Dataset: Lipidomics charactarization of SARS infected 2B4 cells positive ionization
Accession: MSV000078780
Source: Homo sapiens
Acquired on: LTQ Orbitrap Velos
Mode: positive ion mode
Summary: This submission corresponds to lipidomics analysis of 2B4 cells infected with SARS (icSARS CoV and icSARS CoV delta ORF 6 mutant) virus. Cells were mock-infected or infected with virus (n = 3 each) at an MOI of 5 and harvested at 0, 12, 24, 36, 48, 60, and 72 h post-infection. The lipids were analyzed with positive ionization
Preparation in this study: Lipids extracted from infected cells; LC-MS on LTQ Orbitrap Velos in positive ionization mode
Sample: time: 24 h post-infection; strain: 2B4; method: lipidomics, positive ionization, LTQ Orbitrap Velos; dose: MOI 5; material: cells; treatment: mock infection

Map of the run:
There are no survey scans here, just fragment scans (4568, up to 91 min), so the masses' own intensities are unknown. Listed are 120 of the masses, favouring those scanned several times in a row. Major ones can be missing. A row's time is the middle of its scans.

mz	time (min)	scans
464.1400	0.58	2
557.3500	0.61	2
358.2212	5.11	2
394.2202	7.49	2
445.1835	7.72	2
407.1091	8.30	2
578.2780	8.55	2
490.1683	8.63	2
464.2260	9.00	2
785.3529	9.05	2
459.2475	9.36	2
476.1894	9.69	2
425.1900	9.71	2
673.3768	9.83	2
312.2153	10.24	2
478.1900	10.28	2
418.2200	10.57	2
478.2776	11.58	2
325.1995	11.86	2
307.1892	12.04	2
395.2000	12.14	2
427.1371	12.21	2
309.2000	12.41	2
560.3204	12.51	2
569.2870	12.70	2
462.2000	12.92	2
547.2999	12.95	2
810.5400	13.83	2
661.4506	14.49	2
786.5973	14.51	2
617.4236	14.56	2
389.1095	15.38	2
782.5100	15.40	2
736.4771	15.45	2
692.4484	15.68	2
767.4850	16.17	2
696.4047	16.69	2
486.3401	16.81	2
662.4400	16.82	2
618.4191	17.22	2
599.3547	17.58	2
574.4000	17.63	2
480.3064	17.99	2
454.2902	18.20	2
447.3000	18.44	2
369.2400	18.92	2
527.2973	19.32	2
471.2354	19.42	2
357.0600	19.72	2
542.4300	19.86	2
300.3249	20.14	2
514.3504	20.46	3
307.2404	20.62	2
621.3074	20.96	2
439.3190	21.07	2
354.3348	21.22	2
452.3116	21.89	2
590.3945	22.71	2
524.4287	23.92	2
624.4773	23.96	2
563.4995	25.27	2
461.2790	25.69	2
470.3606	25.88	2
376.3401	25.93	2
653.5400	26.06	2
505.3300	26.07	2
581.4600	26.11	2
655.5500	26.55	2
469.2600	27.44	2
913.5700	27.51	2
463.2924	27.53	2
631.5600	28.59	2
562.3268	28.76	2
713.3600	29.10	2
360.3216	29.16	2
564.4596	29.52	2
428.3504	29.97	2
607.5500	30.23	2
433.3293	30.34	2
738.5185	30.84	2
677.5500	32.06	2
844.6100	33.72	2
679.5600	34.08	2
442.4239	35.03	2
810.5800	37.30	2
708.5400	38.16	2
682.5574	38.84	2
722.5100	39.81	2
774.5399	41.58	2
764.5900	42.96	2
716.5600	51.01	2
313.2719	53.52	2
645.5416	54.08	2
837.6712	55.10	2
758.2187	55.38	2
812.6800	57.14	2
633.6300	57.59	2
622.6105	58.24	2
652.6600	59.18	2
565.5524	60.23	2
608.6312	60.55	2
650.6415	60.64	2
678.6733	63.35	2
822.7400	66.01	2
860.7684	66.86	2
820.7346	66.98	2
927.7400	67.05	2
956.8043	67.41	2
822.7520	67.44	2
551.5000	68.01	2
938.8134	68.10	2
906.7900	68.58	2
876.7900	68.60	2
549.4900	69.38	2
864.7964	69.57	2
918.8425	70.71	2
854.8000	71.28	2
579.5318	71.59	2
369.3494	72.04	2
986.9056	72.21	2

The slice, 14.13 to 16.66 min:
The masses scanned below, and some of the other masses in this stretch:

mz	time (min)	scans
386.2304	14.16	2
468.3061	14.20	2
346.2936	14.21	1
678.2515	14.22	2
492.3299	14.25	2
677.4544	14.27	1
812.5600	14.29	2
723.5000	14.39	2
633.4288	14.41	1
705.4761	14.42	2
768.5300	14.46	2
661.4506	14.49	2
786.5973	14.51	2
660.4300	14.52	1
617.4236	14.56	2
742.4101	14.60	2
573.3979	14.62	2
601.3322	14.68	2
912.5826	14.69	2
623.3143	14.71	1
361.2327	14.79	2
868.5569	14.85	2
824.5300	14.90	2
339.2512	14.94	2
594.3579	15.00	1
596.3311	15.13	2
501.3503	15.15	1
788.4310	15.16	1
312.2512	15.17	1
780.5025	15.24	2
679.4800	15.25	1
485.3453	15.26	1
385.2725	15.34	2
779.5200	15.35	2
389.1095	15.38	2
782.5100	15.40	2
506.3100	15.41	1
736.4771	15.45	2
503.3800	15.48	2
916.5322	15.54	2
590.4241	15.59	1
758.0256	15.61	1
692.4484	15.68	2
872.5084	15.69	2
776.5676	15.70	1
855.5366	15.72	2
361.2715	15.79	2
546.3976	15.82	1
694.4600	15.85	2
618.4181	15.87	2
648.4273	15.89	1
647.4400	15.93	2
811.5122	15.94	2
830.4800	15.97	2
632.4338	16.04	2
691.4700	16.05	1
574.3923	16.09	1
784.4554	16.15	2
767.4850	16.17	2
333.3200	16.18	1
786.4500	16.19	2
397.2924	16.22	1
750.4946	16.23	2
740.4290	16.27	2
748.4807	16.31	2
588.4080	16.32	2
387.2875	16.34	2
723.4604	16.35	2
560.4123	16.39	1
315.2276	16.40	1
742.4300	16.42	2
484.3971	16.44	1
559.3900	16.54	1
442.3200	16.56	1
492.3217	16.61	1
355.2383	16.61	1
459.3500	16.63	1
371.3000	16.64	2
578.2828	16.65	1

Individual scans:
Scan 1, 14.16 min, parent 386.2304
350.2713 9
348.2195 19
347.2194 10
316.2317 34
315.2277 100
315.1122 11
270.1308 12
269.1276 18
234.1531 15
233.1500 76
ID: Ion formula probably C23H32NO4+. A better scan would help confirm this. Some main peaks are unassigned, so the spectrum may be mixed.

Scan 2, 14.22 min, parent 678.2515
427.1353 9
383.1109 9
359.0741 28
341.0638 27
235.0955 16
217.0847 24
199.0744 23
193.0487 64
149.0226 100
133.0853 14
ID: Ion formula probably C36H40NO12+.
Ranked candidates for C36H36O12 [M+NH4]+: 6% CC1(C)COC(=O)c2ccc(cc2)C(=O)OCCOC(=O)c2ccc(cc2)C(=O)OCC(C)(C)COC(=O)c2ccc(cc2)C(=O)OC1 (in silico); 5% CC1(C)COC(=O)c2cccc(c2)C(=O)OCCOC(=O)c2cccc(c2)C(=O)OCC(C)(C)COC(=O)c2cccc(c2)C(=O)OC1 (in silico); 89% not listed
Annotated peaks: 427.1353 C23H23O8+; 383.1109 C21H19O7+; 359.0741 C18H15O8+; 341.0638 C18H13O7+; 235.0955 C13H15O4+; 217.0847 C13H13O3+; 199.0744 C13H11O2+; 193.0487 C10H9O4+; 149.0226 C8H5O3+; 133.0853 C6H13O3+

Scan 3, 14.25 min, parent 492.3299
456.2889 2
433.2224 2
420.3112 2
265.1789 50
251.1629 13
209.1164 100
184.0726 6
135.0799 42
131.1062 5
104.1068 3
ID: Likely formula C28H42O6 ([M+NH4]+, ion C28H46NO6+). Likely class: Benzene and substituted derivatives.
Ranked candidates for C28H42O6 [M+NH4]+: 20% CC(C)OCC(O)COc1ccc(C(C)(C)c2ccc(OCC(O)COC(C)(C)C)cc2)cc1; 14% CCC(C)OCC(O)COc1ccc(C(C)(C)c2ccc(OCC(O)COC(C)C)cc2)cc1; 66% not listed
Annotated peaks: 265.1789 C16H25O3+; 251.1629 C15H23O3+; 209.1164 C12H17O3+; 135.0799 C9H11O+; 131.1062 C7H15O2+

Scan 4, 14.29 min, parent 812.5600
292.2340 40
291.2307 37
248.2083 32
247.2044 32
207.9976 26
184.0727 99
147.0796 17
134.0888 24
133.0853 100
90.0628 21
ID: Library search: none. No formula scored well. By mass alone: 133.0853 C6H13O3+. Commonly read as 133.0853 (polyethylene glycol unit), though other structures fit.

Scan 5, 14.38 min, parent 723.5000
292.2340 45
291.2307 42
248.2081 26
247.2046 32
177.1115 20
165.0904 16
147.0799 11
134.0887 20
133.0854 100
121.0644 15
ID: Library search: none. No formula scored well. By mass alone: 133.0854 C6H13O3+, 121.0644 C8H9O+. Commonly read as 133.0854 (polyethylene glycol unit), though other structures fit.

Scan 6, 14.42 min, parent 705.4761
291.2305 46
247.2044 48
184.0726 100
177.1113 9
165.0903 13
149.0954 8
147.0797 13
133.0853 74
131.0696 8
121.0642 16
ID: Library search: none. No formula scored well. By mass alone: 149.0954 C10H13O+, 133.0853 C6H13O3+, 131.0696 C6H11O3+, 121.0642 C8H9O+. Commonly read as 133.0853 (polyethylene glycol unit), though other structures fit.

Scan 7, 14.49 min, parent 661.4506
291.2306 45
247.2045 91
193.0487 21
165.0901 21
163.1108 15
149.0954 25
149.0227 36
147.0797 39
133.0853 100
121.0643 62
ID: Tentatively CCCCCCCCCc1ccc(OCCOCCOCCOCCOCCOCCOCCOCCOCCOCCO)cc1 or a related isomer (C35H64O11, [M+H]+).
Ranked candidates for C35H64O11 [M+H]+: 41% CCCCCCCCCc1ccc(OCCOCCOCCOCCOCCOCCOCCOCCOCCOCCO)cc1; 4% CCCCCCCCCc1ccccc1OCCOCCOCCOCCOCCOCCOCCOCCOCCOCCO; 55% not listed
Annotated peaks: 291.2306 C19H31O2+; 247.2045 C17H27O+; 193.0487 C10H9O4+; 165.0901 C10H13O2+; 163.1108 C11H15O+; 149.0954 C10H13O+; 149.0227 C8H5O3+; 147.0797 C10H11O+; 133.0853 C6H13O3+; 121.0643 C8H9O+

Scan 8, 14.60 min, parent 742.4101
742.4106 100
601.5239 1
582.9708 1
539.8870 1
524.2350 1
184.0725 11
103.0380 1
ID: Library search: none. Candidate ion formulas, none certain: C39H61NNaO11+ 0.13; C36H65KNO12+ 0.09. By mass alone: 103.0380 C4H7O3+.

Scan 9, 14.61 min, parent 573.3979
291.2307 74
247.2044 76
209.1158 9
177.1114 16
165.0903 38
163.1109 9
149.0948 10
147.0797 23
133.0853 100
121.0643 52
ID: Tentatively CCCCCCCCCc1ccc(OCCOCCOCCOCCOCCOCCOCCOCCO)cc1 (C31H56O9, [M+H]+). Likely class: Phenol ethers.
Ranked candidates for C31H56O9 [M+H]+: 54% CCCCCCCCCc1ccc(OCCOCCOCCOCCOCCOCCOCCOCCO)cc1; 3% CCCCCCC(C)(C)c1ccc(OCCOCCOCCOCCOCCOCCOCCOCCO)cc1; 3% CCC(C)CCC(CC)c1ccc(OCCOCCOCCOCCOCCOCCOCCOCCO)cc1; 40% not listed
Annotated peaks: 291.2307 C19H31O2+; 247.2044 C17H27O+; 209.1158 C12H17O3+; 165.0903 C10H13O2+; 163.1109 C11H15O+; 149.0948 C10H13O+; 147.0797 C10H11O+; 121.0643 C8H9O+

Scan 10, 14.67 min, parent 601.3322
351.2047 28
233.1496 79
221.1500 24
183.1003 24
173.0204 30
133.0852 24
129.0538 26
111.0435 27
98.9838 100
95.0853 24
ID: Tentatively the lipid LPI 18:0 (C27H53O12P, [M+H]+).
Annotated peaks: 183.1003 C10H15O3+; 173.0204 C3H10O6P+; 133.0852 C6H13O3+; 129.0538 C6H9O3+; 111.0435 C6H7O2+; 98.9838 H4O4P+; 95.0853 C7H11+

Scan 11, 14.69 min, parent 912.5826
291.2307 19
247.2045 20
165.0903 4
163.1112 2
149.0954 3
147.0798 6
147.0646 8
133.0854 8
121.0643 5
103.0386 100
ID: Likely formula C45H82O17 ([M+NH4]+, ion C45H86NO17+).
Ranked candidates for C45H82O17 [M+NH4]+: 19% CCCCCCCCCc1ccc(OCCOCCOCCOCCOCCOCCOCCOCCOCCOCCOCCOCCOCCOCCOCC(=O)O)cc1 (in silico); 5% CCC(C)CCC(CC)c1ccc(OCCOCCOCCOCCOCCOCCOCCOCCOCCOCCOCCOCCOCCOCCOCC(=O)O)cc1; 76% not listed
Annotated peaks: 291.2307 C19H31O2+; 247.2045 C17H27O+; 147.0798 C10H11O+; 147.0646 C6H11O4+; 133.0854 C6H13O3+; 121.0643 C8H9O+; 103.0386 C4H7O3+

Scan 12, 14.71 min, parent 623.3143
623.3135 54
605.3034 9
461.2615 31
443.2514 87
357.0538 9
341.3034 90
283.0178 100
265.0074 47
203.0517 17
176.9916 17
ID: Appears at about the same time as scan 10, and together they fit one molecule, C27H53O12P, as [M+H]+ there and [M+Na]+ here. Probably LPI 18:0, C27H53O12P, as [M+Na]+.
Annotated peaks: 623.3135 C27H53NaO12P+ precursor; 605.3034 C27H51NaO11P+ (H2O lost); 461.2615 C21H43NaO7P+; 443.2514 C21H41NaO6P+; 357.0538 C9H19NaO11P+; 341.3034 C21H41O3+; 283.0178 C6H13NaO9P+; 265.0074 C6H11NaO8P+; 203.0517 C6H12NaO6+; 176.9916 C3H7NaO5P+

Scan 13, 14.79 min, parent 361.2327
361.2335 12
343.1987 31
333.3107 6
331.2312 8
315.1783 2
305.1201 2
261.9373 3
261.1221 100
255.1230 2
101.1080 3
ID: Ion formula probably C20H34NaO4+. Another ion of the same compound would help confirm this. Some main peaks are unassigned, so the spectrum may be mixed.

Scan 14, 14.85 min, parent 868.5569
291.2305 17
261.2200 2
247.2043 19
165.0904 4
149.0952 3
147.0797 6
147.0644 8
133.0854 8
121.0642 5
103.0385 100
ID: [M+NH4]+ of C43H78O16, probably CCCCCCCCCc1ccc(OCCOCCOCCOCCOCCOCCOCCOCCOCCOCCOCCOCCOCCOCC(=O)O)cc1.
Ranked candidates for C43H78O16 [M+NH4]+: 75% CCCCCCCCCc1ccc(OCCOCCOCCOCCOCCOCCOCCOCCOCCOCCOCCOCCOCCOCC(=O)O)cc1; 5% CCC(C)CCC(CC)c1ccc(OCCOCCOCCOCCOCCOCCOCCOCCOCCOCCOCCOCCOCCOCC(=O)O)cc1; 20% not listed
Annotated peaks: 291.2305 C19H31O2+ from *CCOCCOc1ccc(CCCCCCCCC)cc1; 247.2043 C17H27O+ from *CCOc1ccc(CCCCCCCCC)cc1; 165.0904 C10H13O2+; 147.0797 C10H11O+; 147.0644 C6H11O4+ from *CCOCCOCC(=O)O; 133.0854 C6H13O3+; 121.0642 C8H9O+; 103.0385 C4H7O3+ from *CCOCC(=O)O

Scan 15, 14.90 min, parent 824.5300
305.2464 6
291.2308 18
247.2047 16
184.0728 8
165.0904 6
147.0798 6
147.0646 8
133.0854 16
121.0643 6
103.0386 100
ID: Tentatively CCCCCCCCCc1ccc(OCCOCCOCCOCCOCCOCCOCCOCCOCCOCCOCCOCCOCC(=O)O)cc1 (C41H74O15, [M+NH4]+).
Ranked candidates for C41H74O15 [M+NH4]+: 67% CCCCCCCCCc1ccc(OCCOCCOCCOCCOCCOCCOCCOCCOCCOCCOCCOCCOCC(=O)O)cc1; 7% CCC(C)CCC(CC)c1ccc(OCCOCCOCCOCCOCCOCCOCCOCCOCCOCCOCCOCCOCC(=O)O)cc1; 26% not listed
Annotated peaks: 305.2464 C20H33O2+; 291.2308 C19H31O2+; 247.2047 C17H27O+; 165.0904 C10H13O2+; 147.0798 C10H11O+; 147.0646 C6H11O4+; 133.0854 C6H13O3+; 121.0643 C8H9O+; 103.0386 C4H7O3+

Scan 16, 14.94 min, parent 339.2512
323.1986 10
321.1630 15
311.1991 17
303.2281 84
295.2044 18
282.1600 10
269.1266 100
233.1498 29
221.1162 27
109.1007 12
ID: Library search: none. No formula scored well. By mass alone: 109.1007 C8H13+.

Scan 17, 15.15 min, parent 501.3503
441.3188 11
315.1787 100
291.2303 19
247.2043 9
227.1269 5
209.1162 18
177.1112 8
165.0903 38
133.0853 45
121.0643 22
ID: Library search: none. Candidate ion formulas, none certain: C26H49N2O7+ 0.32. By mass alone: 133.0853 C6H13O3+, 121.0643 C8H9O+. Commonly read as 133.0853 (polyethylene glycol unit), though other structures fit.

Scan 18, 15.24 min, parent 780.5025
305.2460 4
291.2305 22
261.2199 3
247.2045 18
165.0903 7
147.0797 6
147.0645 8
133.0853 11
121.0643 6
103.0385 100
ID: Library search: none. No formula scored well. By mass alone: 133.0853 C6H13O3+, 121.0643 C8H9O+, 103.0385 C4H7O3+.

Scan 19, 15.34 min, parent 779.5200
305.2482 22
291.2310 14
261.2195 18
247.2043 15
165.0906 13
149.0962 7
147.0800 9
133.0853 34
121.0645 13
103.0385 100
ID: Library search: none. No formula scored well. By mass alone: 149.0962 C10H13O+, 133.0853 C6H13O3+, 121.0645 C8H9O+, 103.0385 C4H7O3+. Commonly read as 133.0853 (polyethylene glycol unit), though other structures fit.

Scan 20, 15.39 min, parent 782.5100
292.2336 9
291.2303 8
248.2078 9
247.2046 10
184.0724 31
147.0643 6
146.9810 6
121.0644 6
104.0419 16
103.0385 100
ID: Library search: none. No formula scored well. By mass alone: 121.0644 C8H9O+, 103.0385 C4H7O3+.

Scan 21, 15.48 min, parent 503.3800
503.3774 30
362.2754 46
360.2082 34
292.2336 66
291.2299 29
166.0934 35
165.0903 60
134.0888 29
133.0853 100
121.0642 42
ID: Ion formula probably C30H51N2O4+. A better scan would help confirm this.
Annotated peaks: 503.3774 C30H51N2O4+ precursor; 291.2299 C19H31O2+; 165.0903 C10H13O2+; 121.0642 C8H9O+

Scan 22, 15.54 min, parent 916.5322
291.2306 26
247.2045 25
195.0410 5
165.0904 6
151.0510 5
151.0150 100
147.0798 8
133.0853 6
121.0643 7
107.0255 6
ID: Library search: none. No formula scored well. By mass alone: 133.0853 C6H13O3+, 121.0643 C8H9O+.

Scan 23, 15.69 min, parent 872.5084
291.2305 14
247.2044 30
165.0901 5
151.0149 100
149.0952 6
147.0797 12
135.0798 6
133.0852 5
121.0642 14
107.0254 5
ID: Ion formula probably C48H74NO13+. A better scan would help confirm this. Some main peaks are unassigned, so the spectrum may be mixed.

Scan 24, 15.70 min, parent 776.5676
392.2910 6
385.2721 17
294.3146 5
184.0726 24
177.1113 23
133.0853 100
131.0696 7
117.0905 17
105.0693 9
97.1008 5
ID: Tentatively CCCCCCCCCCCCOCCOCCOCCOCCOCCOCCOCCOCCOCCOCCOCCOCCOCCO or a related isomer (C38H78O14, [M+NH4]+). Likely class: Organooxygen compounds.
Annotated peaks: 385.2721 C25H37O3+; 294.3146 C20H40N+; 177.1113 C8H17O4+; 133.0853 C6H13O3+; 131.0696 C6H11O3+; 117.0905 C6H13O2+; 105.0693 C8H9+; 97.1008 C7H13+

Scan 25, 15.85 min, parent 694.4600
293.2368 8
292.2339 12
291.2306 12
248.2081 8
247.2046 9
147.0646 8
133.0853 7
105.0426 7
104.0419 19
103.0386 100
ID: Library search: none. Candidate ion formulas, none certain: C37H64N3O9+ 0.14. By mass alone: 133.0853 C6H13O3+, 103.0386 C4H7O3+.

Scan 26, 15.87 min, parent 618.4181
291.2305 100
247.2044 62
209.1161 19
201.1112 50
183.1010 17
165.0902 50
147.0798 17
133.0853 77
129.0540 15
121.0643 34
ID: Tentatively CCCCCCCCCc1ccc(OCCOCCOCCOCCOCCOCCOCCOCCC(=O)O)cc1 (C32H56O10, [M+NH4]+).
Ranked candidates for C32H56O10 [M+NH4]+: 61% CCCCCCCCCc1ccc(OCCOCCOCCOCCOCCOCCOCCOCCC(=O)O)cc1; 39% not listed
Annotated peaks: 291.2305 C19H31O2+; 247.2044 C17H27O+; 209.1161 C12H17O3+; 201.1112 C10H17O4+; 183.1010 C10H15O3+; 165.0902 C10H13O2+; 147.0798 C10H11O+; 133.0853 C6H13O3+; 129.0540 C6H9O3+; 121.0643 C8H9O+

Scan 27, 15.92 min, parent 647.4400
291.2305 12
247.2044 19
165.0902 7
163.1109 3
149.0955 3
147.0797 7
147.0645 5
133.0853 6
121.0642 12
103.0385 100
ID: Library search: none. Candidate ion formulas, none certain: C38H64O6P+ 0.63. Top candidate: [M+H]+ of C38H63O6P. Assuming C38H64O6P+: assigned ions: 291.2305 C19H31O2+, 247.2044 C17H27O+, 165.0902 C10H13O2+, 147.0797 C10H11O+, 121.0642 C8H9O+, 103.0385 C4H7O3+.

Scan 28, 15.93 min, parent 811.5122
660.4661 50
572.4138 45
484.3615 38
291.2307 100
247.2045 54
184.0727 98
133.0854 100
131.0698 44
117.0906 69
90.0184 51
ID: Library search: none. No formula scored well. By mass alone: 133.0854 C6H13O3+, 131.0698 C6H11O3+, 117.0906 C6H13O2+. Commonly read as 133.0854 (polyethylene glycol unit), though other structures fit.

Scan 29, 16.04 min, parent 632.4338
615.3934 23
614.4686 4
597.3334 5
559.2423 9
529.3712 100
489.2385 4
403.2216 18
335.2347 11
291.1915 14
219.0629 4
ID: Likely formula C33H58O10 ([M+NH4]+, ion C33H62NO10+). A better scan would help confirm this.
Ranked candidates for C33H58O10 [M+NH4]+: 34% CCCCCCCCCc1ccc(OCCOCCOCCOCCOCCOCCOCCOCCC(=O)OC)cc1; 5% CCCCCCCCCc1ccc(OCCOCCOCCOCCOCCOCCOCCOCCOCC=O)cc1; 3% CCCCCCCCCc1ccc(OCCOCCOCCOCCOCCOCCOCCOCCOC(C)=O)cc1; 58% not listed
Annotated peaks: 529.3712 C29H53O8+; 335.2347 C24H31O+

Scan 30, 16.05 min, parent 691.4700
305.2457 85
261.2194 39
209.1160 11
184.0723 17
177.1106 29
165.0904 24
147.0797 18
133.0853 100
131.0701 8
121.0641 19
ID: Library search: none. No formula scored well. By mass alone: 133.0853 C6H13O3+, 131.0701 C6H11O3+, 121.0641 C8H9O+. Commonly read as 133.0853 (polyethylene glycol unit), though other structures fit.

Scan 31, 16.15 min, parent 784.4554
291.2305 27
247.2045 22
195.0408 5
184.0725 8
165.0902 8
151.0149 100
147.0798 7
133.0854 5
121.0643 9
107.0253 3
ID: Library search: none. No formula scored well. By mass alone: 133.0854 C6H13O3+, 121.0643 C8H9O+.

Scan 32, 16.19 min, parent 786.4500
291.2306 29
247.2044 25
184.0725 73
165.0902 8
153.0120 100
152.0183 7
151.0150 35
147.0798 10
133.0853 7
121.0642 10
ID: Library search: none. No formula scored well. By mass alone: 133.0853 C6H13O3+, 121.0642 C8H9O+.

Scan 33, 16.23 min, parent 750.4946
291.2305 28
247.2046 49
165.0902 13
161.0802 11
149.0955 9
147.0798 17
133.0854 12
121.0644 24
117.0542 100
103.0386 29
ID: [M+NH4]+ of C38H68O13, probably CCCCCCCCCc1ccc(OCCOCCOCCOCCOCCOCCOCCOCCOCCOCCOCC(=O)OC)cc1. Likely class: Phenol ethers.
Ranked candidates for C38H68O13 [M+NH4]+: 72% CCCCCCCCCc1ccc(OCCOCCOCCOCCOCCOCCOCCOCCOCCOCCOCC(=O)OC)cc1; 5% CCCCCCCCCc1ccc(OCCOCCOCCOCCOCCOCCOCCOCCOCCOCCOCCC(=O)O)cc1; 23% not listed
Annotated peaks: 291.2305 C19H31O2+ from *CCOCCOc1ccc(CCCCCCCCC)cc1; 247.2046 C17H27O+ from *CCOc1ccc(CCCCCCCCC)cc1; 165.0902 C10H13O2+; 161.0802 C7H13O4+ from *CCOCCOCC(=O)OC; 149.0955 C10H13O+; 147.0798 C10H11O+; 133.0854 C6H13O3+; 121.0644 C8H9O+; 117.0542 C5H9O3+ from *CCOCC(=O)OC; 103.0386 C4H7O3+ from *COCC(=O)OC

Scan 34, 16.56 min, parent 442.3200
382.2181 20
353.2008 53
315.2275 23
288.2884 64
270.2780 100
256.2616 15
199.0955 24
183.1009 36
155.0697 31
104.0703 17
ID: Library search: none. No formula scored well. By mass alone: 155.0697 C8H11O3+, 104.0703 C4H10NO2+.

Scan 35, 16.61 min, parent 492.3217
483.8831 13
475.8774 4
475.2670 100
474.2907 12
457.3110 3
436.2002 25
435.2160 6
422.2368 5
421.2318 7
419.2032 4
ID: Ion formula probably C28H47NO4P+. Another ion of the same compound would help confirm this. Some main peaks are unassigned, so the spectrum may be mixed.

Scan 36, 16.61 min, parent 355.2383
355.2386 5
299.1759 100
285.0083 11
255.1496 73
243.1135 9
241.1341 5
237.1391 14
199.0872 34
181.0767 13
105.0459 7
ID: Likely calcium adduct ion: CaC18H37NO3+.

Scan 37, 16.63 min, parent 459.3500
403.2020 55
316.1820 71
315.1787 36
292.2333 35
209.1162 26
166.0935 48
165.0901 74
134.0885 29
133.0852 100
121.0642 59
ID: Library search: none. No formula scored well. By mass alone: 133.0852 C6H13O3+, 121.0642 C8H9O+. Commonly read as 133.0852 (polyethylene glycol unit), though other structures fit.

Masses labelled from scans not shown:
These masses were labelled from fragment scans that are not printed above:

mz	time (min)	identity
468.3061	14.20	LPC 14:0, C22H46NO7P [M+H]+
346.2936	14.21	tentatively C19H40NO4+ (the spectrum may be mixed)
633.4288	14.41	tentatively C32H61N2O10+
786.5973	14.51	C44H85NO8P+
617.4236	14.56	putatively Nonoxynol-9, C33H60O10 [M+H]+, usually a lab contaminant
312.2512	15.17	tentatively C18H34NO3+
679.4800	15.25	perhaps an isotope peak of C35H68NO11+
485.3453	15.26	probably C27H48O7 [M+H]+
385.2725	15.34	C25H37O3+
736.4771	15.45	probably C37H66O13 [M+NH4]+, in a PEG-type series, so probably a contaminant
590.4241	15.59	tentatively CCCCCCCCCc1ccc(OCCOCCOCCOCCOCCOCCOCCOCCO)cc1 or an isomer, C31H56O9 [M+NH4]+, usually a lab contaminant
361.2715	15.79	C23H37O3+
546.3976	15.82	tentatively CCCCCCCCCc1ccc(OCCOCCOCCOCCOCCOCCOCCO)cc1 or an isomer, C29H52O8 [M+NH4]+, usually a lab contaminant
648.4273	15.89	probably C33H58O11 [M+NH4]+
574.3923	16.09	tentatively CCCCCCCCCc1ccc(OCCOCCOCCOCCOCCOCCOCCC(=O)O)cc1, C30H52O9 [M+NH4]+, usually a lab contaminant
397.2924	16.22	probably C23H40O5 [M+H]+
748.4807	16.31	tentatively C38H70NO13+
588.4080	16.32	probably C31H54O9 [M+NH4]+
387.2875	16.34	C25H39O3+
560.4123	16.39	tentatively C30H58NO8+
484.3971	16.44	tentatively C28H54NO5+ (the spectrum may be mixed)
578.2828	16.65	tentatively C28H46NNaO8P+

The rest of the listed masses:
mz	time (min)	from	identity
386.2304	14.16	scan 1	tentatively C23H32NO4+ (the spectrum may be mixed)
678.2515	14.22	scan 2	tentatively C36H40NO12+
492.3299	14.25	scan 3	probably C28H42O6 [M+NH4]+
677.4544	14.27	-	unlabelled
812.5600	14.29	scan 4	unlabelled
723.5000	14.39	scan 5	unlabelled
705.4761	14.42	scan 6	unlabelled
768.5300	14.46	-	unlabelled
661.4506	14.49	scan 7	tentatively CCCCCCCCCc1ccc(OCCOCCOCCOCCOCCOCCOCCOCCOCCOCCO)cc1 or an isomer, C35H64O11 [M+H]+, usually a lab contaminant
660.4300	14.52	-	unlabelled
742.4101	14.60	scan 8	unlabelled
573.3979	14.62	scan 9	tentatively CCCCCCCCCc1ccc(OCCOCCOCCOCCOCCOCCOCCOCCO)cc1, C31H56O9 [M+H]+, usually a lab contaminant
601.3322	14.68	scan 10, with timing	probably [M+H]+ of the molecule that gives 623.3143 (likely LPI 18:0)
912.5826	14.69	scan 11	probably C45H82O17 [M+NH4]+, in a PEG-type series, so probably a contaminant
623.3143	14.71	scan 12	likely LPI 18:0, C27H53O12P [M+Na]+
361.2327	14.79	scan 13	tentatively C20H34NaO4+ (the spectrum may be mixed)
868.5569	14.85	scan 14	likely CCCCCCCCCc1ccc(OCCOCCOCCOCCOCCOCCOCCOCCOCCOCCOCCOCCOCCOCC(=O)O)cc1, C43H78O16 [M+NH4]+, usually a lab contaminant
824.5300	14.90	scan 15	tentatively CCCCCCCCCc1ccc(OCCOCCOCCOCCOCCOCCOCCOCCOCCOCCOCCOCCOCC(=O)O)cc1, C41H74O15 [M+NH4]+, usually a lab contaminant
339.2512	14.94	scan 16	unlabelled
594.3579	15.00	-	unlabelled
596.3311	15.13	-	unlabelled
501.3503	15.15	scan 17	unlabelled
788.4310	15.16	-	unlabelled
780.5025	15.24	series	probably a PEG-type polymer or detergent, one of a series 44.026 Da apart in neutral mass
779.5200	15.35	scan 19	unlabelled
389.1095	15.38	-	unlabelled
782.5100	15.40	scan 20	unlabelled
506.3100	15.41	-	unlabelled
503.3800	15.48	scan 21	tentatively C30H51N2O4+
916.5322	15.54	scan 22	unlabelled
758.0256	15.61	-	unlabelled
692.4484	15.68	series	probably a PEG-type polymer or detergent, one of a series 44.026 Da apart in neutral mass
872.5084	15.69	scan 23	tentatively C48H74NO13+ (the spectrum may be mixed)
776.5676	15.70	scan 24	tentatively CCCCCCCCCCCCOCCOCCOCCOCCOCCOCCOCCOCCOCCOCCOCCOCCOCCO or an isomer, C38H78O14 [M+NH4]+, usually a lab contaminant
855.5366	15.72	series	probably a PEG-type polymer or detergent, one of a series 44.026 Da apart in neutral mass
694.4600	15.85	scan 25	unlabelled
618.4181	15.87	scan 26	tentatively CCCCCCCCCc1ccc(OCCOCCOCCOCCOCCOCCOCCOCCC(=O)O)cc1, C32H56O10 [M+NH4]+, usually a lab contaminant
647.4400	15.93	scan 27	unlabelled
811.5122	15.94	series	probably a PEG-type polymer or detergent, one of a series 44.026 Da apart in neutral mass
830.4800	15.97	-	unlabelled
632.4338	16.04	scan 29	probably C33H58O10 [M+NH4]+
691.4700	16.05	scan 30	unlabelled
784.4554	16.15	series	probably a PEG-type polymer or detergent, one of a series 44.026 Da apart in neutral mass
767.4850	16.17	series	probably a PEG-type polymer or detergent, one of a series 44.026 Da apart in neutral mass
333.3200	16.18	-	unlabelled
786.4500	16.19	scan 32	unlabelled
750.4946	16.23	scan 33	likely CCCCCCCCCc1ccc(OCCOCCOCCOCCOCCOCCOCCOCCOCCOCCOCC(=O)OC)cc1, C38H68O13 [M+NH4]+, usually a lab contaminant
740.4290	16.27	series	probably a PEG-type polymer or detergent, one of a series 44.026 Da apart in neutral mass
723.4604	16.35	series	probably a PEG-type polymer or detergent, one of a series 44.026 Da apart in neutral mass
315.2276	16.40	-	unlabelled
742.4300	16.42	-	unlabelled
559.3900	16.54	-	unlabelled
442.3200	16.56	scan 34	unlabelled
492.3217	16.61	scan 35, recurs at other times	tentatively C28H47NO4P+ (the spectrum may be mixed) (perhaps background, or a peak's tail)
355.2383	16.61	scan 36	probably a calcium adduct ion
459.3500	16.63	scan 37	unlabelled
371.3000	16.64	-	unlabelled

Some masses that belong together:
- At 14.71 min, 2 masses probably come from one molecule, likely LPI 18:0 (C27H53O12P): 623.3143 [M+Na]+ and 601.3322 [M+H]+.